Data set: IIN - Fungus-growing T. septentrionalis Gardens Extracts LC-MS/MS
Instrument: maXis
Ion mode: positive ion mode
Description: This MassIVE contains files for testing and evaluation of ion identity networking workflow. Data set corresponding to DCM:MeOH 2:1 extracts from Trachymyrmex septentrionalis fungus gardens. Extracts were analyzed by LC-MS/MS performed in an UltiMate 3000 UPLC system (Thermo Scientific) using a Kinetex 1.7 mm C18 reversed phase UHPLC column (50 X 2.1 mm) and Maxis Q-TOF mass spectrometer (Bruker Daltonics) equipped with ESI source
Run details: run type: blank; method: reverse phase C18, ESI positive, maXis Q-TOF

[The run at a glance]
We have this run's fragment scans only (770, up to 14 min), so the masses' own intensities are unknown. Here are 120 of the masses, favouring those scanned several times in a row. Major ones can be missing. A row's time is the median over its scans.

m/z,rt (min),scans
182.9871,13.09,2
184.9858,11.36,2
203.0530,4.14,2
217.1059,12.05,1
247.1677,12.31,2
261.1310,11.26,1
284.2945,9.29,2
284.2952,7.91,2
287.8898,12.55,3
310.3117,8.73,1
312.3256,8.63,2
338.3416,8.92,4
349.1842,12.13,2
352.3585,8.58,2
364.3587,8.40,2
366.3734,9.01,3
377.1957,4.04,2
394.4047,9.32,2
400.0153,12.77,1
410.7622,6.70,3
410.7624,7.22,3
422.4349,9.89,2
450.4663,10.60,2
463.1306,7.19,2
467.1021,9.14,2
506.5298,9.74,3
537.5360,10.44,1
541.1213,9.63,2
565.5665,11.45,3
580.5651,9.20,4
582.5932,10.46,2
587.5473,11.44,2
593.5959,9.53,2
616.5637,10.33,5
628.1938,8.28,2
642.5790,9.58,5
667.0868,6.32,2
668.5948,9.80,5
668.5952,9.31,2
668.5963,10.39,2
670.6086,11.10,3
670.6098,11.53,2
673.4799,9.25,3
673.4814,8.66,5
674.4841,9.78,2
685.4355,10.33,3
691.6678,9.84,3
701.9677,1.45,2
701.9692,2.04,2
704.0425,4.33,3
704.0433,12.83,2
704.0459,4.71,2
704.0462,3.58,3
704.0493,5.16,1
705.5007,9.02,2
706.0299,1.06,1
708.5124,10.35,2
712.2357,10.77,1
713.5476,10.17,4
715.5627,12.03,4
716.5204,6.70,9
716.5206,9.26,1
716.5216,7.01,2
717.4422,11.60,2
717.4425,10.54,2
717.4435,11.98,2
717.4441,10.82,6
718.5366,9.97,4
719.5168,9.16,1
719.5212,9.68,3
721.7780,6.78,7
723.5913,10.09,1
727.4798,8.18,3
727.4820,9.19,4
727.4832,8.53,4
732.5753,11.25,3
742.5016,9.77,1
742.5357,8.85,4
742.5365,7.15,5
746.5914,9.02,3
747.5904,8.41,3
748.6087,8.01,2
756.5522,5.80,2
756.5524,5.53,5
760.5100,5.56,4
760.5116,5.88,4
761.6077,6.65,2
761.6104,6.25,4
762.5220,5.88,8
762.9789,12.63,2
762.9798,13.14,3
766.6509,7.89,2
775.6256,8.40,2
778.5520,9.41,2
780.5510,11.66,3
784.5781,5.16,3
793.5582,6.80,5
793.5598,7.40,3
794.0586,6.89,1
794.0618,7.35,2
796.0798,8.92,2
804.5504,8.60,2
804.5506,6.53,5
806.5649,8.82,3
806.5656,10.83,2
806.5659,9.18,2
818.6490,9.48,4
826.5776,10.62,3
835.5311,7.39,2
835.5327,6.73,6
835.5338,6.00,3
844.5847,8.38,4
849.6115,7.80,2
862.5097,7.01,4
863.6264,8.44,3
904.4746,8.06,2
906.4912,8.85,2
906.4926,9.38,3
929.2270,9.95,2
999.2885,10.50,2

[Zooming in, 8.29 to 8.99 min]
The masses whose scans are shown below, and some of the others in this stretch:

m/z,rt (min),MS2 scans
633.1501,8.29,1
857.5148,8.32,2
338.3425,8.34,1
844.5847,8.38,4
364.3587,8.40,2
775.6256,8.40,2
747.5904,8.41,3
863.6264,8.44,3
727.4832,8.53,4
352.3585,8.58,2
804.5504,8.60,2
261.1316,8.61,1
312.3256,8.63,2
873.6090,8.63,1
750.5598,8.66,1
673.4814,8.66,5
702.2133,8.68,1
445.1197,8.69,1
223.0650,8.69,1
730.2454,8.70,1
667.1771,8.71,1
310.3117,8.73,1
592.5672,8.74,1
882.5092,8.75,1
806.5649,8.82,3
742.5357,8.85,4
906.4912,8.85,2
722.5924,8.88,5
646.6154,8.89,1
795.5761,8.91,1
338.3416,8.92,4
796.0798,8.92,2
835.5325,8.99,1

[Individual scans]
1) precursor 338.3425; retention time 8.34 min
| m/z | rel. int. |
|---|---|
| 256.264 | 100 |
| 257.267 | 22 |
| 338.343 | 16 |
C22H44NO+; most likely C22H43NO as [M+H]+. No structure assigned. Class: Fatty Acyls.
Peak assignments:
  256.264: C16H34NO+ (loss of C6H10)
  338.343: C22H44NO+ precursor
Chance of each structure for C22H43NO [M+H]+:
  N-cyclohexylhexadecanamide, CCCCCCCCCCCCCCCC(=O)NC1CCCCC1: 55%
  other: 45%

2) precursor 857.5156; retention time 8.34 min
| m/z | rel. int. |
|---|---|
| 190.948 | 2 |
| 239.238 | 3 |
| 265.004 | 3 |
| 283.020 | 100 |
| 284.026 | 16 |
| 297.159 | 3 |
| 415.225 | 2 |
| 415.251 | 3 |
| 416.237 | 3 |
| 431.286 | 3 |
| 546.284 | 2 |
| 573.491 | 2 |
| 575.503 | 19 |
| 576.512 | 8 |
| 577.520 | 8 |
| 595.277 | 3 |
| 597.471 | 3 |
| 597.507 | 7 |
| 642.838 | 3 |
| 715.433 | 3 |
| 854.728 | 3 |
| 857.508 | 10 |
C43H79NaO13P+; most likely C43H79O13P as [M+Na]+. No structure assigned. Class: Glycerophospholipids.

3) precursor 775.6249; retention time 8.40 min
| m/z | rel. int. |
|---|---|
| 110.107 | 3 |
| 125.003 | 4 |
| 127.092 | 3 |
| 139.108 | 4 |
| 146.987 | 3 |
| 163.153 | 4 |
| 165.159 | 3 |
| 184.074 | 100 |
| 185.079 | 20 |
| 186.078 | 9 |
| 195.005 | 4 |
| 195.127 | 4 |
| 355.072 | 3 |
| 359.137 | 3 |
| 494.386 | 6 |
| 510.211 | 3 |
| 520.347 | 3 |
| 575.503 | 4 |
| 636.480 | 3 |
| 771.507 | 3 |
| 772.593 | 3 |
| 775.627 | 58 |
Likely the lipid SM 38:1;O3 (C43H88N2O7P, [M]+). This scan alone may not settle the call.
Peak assignments:
  184.074: C5H15NO4P+
  775.627: C43H88N2O7P+ precursor

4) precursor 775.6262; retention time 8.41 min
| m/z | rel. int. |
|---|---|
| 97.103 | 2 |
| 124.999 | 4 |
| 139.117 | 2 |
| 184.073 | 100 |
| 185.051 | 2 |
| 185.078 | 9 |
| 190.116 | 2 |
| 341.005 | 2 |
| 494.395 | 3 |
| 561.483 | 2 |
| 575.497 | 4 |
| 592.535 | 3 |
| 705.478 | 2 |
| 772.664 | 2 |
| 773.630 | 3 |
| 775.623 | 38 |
Likely the lipid SM 38:1;O3 (C43H88N2O7P, [M]+).
Peak assignments:
  184.073: C5H15NO4P+
  775.623: C43H88N2O7P+ precursor

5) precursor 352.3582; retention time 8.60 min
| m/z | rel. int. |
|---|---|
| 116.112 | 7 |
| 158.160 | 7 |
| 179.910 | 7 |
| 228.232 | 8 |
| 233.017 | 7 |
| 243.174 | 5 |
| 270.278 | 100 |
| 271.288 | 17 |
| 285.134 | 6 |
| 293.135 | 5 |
C23H46NO+; most likely C23H45NO as [M+H]+. No structure assigned. This scan alone may not settle the call.
Peak assignments:
  228.232: C14H30NO+
  270.278: C17H36NO+ (loss of C6H10)
Chance of each structure for C23H45NO [M+H]+:
  N-cyclohexylheptadecanamide, CCCCCCCCCCCCCCCCC(=O)NC1CCCCC1: 23%
  CCCCCCCCCCCCCCCC(=O)N(C)C1CCCCC1 (in silico): 3%
  other: 74%

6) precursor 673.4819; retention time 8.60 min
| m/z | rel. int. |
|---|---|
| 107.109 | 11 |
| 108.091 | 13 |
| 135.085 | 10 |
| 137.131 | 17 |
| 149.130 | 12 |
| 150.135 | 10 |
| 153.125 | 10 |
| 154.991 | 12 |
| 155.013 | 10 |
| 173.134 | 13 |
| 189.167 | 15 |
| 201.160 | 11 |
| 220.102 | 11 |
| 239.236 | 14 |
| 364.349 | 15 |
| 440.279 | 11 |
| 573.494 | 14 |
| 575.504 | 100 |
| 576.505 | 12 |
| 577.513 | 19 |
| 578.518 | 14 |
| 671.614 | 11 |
C37H70O8P+; most likely C37H69O8P as [M+H]+. No structure assigned. Some main peaks are unassigned, so the spectrum may be mixed.

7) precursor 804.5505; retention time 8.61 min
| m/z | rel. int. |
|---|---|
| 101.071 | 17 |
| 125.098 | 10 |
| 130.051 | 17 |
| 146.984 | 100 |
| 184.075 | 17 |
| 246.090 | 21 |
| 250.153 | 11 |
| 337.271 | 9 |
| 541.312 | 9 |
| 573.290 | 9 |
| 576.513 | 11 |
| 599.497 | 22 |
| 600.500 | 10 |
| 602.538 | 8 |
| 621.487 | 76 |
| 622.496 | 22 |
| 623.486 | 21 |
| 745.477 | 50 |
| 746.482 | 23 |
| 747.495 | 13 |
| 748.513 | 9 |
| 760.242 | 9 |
C44H80NNaO8P+; most likely C44H80NO8P as [M+Na]+. No structure assigned. Class: Glycerophospholipids.
Peak assignments:
  130.051: C5H8NO3+
  146.984: C4H4O4P+
  184.075: C12H10NO+
  337.271: C19H38NaO3+
  745.477: C41H71NaO8P+ (loss of C3H9N)
  747.495: C41H73NaO8P+ (loss of C3H7N)

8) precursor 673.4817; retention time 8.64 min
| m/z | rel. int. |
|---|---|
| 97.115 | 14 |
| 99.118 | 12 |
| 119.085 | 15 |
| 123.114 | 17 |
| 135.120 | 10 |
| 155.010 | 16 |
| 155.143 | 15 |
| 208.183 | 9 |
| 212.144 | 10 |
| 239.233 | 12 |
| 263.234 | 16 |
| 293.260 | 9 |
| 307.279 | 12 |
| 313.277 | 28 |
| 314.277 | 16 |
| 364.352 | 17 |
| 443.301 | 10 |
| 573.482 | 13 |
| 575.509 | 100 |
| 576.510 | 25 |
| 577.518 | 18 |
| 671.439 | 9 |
Ion formula probably C37H70O8P+. This scan alone may not settle the call.

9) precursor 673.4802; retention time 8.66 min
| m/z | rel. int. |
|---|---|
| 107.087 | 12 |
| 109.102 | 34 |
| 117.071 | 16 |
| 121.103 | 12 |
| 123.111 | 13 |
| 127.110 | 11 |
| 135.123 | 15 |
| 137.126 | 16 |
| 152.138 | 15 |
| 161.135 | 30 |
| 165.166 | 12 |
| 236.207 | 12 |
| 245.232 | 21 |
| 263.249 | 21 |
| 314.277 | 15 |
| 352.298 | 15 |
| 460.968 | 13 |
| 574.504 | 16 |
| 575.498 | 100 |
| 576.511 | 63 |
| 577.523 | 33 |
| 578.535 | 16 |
Ion formula probably C37H70O8P+. Some main peaks are unassigned, so the spectrum may be mixed.

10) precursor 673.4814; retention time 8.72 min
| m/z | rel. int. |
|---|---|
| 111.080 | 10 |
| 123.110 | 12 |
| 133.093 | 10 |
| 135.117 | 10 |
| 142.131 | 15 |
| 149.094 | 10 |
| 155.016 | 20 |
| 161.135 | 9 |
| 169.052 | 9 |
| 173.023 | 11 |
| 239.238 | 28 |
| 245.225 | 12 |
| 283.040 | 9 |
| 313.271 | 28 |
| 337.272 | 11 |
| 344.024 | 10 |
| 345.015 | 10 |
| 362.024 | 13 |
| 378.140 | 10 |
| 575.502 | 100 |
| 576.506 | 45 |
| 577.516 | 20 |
A weak lead: PA 34:2, C37H69O8P, [M+H]+.
Peak assignments:
  111.080: C7H11O+
  135.117: C10H15+
  239.238: C16H31O+
  245.225: C18H29+
  313.271: C19H37O3+
  337.272: C21H37O3+
  575.502: C37H67O4+ (loss of H3PO4)
  577.516: C37H69O4+ (loss of HO4P)

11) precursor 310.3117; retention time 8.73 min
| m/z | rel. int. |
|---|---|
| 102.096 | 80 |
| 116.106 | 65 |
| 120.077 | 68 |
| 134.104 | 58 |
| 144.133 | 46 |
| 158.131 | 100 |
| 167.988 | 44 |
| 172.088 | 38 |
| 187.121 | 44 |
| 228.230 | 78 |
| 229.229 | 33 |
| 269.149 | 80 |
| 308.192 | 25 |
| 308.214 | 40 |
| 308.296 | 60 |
Ion formula probably C20H40NO+. Possibly formed in the source. Some main peaks are unassigned, so the spectrum may be mixed.

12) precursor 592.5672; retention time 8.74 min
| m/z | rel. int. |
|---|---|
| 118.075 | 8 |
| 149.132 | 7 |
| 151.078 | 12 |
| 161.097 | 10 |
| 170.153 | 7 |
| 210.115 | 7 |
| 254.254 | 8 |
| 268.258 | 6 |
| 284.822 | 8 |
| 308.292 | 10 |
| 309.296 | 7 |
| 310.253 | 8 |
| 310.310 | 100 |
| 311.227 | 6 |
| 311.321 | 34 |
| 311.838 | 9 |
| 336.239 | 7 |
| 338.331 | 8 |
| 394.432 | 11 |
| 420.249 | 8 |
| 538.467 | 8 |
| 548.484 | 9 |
Ion formula probably C38H74NO3+.
Peak assignments:
  149.132: C11H17+
  161.097: C11H13O+
  170.153: C10H20NO+
  308.292: C20H38NO+
  310.310: C20H40NO+

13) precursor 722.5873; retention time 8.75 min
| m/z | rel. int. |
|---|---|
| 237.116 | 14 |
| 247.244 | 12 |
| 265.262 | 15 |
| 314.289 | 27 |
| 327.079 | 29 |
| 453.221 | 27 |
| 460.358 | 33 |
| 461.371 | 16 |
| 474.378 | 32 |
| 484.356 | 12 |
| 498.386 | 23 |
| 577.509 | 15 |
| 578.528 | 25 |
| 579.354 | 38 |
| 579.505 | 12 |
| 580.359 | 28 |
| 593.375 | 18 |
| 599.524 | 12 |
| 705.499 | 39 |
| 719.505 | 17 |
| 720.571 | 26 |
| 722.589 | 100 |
Ion formula probably C43H80NO7+. This scan alone may not settle the call.

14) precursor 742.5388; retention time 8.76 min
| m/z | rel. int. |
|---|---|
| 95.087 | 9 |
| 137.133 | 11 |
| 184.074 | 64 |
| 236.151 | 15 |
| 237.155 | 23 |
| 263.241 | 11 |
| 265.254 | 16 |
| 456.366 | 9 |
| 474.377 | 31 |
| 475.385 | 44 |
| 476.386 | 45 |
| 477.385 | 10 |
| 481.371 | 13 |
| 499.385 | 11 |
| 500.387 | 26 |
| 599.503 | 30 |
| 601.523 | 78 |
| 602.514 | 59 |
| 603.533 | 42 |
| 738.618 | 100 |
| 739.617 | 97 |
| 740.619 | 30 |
Composition C41H77NO8P+; not identified further. Class: Glycerophospholipids.
Peak assignments:
  137.133: C10H17+
  236.151: C10H22NO5+
  265.254: C18H33O+
  456.366: C26H50NO5+
  476.386: C26H55NO4P+
  500.387: C28H55NO4P+
  599.503: C39H67O4+
  601.523: C39H69O4+
  602.514: C38H68NO4+
  603.533: C39H71O4+

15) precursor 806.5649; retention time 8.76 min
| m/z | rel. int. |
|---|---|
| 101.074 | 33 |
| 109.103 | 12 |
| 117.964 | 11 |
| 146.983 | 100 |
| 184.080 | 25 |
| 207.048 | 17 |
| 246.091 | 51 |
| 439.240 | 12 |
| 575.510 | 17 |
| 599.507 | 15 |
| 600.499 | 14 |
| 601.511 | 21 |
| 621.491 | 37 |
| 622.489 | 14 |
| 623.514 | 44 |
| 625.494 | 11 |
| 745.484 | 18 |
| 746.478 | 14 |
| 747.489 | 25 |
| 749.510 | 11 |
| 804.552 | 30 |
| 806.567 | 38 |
A weak lead: PC O-36:4;O, C44H82NO8P, [M+Na]+.
Peak assignments:
  146.983: C4H4O4P+
  246.091: C17H12NO+
  621.491: C41H65O4+
  622.489: C35H70NNaO4P+
  747.489: C41H73NaO8P+ (loss of C3H9N)
  749.510: C41H75NaO8P+ (loss of C3H7N)
  806.567: C44H82NNaO8P+ precursor

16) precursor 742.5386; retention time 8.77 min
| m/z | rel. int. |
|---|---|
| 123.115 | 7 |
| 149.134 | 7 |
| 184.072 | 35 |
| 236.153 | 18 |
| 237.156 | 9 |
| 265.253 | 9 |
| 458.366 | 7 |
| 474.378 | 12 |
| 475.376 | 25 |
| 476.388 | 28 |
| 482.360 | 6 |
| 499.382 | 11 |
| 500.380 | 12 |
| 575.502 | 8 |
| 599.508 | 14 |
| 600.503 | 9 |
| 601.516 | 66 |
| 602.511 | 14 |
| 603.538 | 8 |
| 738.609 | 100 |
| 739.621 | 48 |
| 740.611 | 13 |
Composition C41H77NO8P+; not identified further.

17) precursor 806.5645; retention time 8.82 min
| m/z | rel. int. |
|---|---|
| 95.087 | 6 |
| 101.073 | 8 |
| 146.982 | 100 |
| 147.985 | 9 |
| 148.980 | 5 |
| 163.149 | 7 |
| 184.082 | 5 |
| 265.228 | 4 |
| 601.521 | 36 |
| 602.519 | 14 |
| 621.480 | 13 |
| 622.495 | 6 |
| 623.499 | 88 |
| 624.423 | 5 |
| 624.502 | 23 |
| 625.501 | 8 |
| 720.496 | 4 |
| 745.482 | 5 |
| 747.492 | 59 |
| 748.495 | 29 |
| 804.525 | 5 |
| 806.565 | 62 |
Ion formula probably C44H82NNaO8P+. Class: Glycerophospholipids.
Peak assignments:
  95.087: C7H11+
  146.982: C2H5NaO4P+
  163.149: C12H19+
  747.492: C41H73NaO8P+ (loss of C3H9N)
  806.565: C44H82NNaO8P+ precursor

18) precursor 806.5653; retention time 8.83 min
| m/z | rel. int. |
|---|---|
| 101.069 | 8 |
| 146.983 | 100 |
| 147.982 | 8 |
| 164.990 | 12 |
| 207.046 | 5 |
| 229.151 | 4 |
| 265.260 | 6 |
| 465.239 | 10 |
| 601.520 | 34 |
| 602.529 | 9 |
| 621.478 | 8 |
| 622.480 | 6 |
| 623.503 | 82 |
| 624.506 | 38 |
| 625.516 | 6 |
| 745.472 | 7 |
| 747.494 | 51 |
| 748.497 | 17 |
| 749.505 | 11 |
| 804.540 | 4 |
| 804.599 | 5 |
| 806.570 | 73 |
Ion formula probably C44H82NNaO8P+. Class: Glycerophospholipids.
Peak assignments:
  465.239: C23H39NaO6P+
  747.494: C41H73NaO8P+ (loss of C3H9N)
  749.505: C41H75NaO8P+ (loss of C3H7N)
  806.570: C44H82NNaO8P+ precursor

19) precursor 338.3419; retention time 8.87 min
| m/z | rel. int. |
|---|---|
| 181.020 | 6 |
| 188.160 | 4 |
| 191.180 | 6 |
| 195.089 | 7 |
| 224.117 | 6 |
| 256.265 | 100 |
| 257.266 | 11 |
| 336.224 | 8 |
Ion formula probably C22H44NO+.
Peak assignments:
  256.265: C16H34NO+ (loss of C6H10)
Chance of each structure for C22H43NO [M+H]+:
  N-cyclohexylhexadecanamide, CCCCCCCCCCCCCCCC(=O)NC1CCCCC1: 16%
  other: 84%

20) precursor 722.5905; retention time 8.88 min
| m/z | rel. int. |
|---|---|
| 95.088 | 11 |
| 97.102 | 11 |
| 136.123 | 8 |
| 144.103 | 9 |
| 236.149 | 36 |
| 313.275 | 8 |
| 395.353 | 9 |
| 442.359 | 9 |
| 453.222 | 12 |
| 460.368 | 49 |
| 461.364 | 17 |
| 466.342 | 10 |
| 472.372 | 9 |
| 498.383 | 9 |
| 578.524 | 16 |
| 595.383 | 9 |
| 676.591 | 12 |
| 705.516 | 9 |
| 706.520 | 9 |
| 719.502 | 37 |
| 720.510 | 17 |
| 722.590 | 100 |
[M+H]+ of DGTS 33:2, C43H79NO7 (rule-based lipid annotation).
Peak assignments:
  97.102: C7H13+
  144.103: C7H14NO2+
  236.149: C10H22NO5+
  313.275: C19H37O3+
  395.353: C25H47O3+
  461.364: C29H49O4+
  498.383: C28H52NO6+
  676.591: C42H78NO5+ (loss of CH2O2)
  722.590: C43H80NO7+ precursor

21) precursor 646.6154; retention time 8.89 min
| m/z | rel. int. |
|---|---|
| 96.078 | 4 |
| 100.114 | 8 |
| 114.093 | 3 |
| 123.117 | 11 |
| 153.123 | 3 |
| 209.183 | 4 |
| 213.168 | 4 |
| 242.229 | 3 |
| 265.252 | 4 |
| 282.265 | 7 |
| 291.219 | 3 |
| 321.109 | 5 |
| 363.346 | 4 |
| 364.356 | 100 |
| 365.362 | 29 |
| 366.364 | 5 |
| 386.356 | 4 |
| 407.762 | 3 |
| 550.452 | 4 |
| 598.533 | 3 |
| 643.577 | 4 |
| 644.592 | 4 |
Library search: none. Ranked ion formulas (unconfirmed): C42H80NO3+ 0.43. Fragments with one fitting formula: 123.117 C9H15+.

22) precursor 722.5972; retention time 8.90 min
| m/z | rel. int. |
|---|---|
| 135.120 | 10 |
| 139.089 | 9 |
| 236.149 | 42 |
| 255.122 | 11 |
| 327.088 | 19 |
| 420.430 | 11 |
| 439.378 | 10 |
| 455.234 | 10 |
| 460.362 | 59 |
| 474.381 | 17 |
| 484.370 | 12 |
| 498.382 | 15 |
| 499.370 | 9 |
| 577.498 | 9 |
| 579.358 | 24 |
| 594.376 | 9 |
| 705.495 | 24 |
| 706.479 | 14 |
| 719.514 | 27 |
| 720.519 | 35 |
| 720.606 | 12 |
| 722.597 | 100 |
Ion formula probably C43H80NO7+. This scan alone may not settle the call.

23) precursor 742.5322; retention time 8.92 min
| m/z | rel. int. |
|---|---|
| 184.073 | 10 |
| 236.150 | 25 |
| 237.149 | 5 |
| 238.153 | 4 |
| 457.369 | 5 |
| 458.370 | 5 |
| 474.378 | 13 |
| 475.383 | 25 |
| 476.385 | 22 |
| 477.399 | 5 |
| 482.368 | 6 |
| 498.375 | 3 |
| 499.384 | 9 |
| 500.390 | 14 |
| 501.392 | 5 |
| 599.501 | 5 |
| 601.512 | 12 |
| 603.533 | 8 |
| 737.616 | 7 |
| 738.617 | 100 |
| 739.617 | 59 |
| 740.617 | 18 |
Ion formula probably C41H77NO8P+. This scan alone may not settle the call. Some main peaks are unassigned, so the spectrum may be mixed.

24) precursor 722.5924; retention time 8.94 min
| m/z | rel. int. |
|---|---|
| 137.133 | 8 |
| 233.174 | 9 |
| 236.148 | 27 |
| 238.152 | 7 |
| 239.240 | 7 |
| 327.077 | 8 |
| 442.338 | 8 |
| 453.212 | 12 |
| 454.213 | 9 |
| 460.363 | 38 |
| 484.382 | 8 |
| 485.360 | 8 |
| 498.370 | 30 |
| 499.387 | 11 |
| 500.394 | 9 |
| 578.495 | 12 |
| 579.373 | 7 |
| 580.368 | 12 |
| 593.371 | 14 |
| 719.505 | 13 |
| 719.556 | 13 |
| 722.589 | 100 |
Ion formula probably C43H80NO7+.

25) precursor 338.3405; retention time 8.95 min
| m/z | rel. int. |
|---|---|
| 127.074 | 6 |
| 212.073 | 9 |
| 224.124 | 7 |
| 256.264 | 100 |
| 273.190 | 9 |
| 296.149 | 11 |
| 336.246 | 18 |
C22H44NO+; most likely C22H43NO as [M+H]+. No structure assigned.
Peak assignments:
  256.264: C16H34NO+ (loss of C6H10)
Chance of each structure for C22H43NO [M+H]+:
  N-cyclohexylhexadecanamide, CCCCCCCCCCCCCCCC(=O)NC1CCCCC1: 31%
  other: 69%

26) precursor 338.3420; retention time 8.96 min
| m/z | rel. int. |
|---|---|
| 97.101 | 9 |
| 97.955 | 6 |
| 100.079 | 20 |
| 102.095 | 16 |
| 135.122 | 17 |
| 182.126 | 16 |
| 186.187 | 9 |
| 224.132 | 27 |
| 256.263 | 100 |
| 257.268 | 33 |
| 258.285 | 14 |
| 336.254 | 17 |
Composition C22H44NO+; not identified further. This scan alone may not settle the call. Some main peaks are unassigned, so the spectrum may be mixed.

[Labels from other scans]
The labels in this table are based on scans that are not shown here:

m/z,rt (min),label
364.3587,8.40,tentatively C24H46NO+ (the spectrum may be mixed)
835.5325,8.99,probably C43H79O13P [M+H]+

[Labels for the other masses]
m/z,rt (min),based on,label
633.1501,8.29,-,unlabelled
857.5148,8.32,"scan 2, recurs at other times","probably C43H79O13P [M+Na]+ (perhaps background, or a peak's tail)"
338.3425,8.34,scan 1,probably C22H43NO [M+H]+
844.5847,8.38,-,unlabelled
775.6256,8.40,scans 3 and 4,"likely SM 38:1;O3, C43H88N2O7P [M]+"
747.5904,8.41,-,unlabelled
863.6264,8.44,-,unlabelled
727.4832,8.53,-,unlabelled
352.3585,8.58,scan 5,probably C23H45NO [M+H]+
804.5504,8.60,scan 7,probably C44H80NO8P [M+Na]+
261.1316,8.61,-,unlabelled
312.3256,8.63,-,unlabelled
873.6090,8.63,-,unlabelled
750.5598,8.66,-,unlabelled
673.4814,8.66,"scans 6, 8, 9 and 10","tentatively PA 34:2, C37H69O8P [M+H]+"
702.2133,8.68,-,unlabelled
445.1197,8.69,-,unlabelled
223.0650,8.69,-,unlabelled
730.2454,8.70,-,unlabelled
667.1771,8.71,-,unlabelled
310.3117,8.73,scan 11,tentatively C20H40NO+ (the spectrum may be mixed)
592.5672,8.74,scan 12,tentatively C38H74NO3+
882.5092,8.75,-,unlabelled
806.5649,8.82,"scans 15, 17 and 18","tentatively PC O-36:4;O, C44H82NO8P [M+Na]+"
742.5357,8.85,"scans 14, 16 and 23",C41H77NO8P+
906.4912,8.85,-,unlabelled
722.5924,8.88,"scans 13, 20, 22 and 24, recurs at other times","DGTS 33:2, C43H79NO7 [M+H]+ (perhaps background, or a peak's tail)"
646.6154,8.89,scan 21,unlabelled
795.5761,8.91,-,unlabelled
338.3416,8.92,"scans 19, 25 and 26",probably C22H43NO [M+H]+
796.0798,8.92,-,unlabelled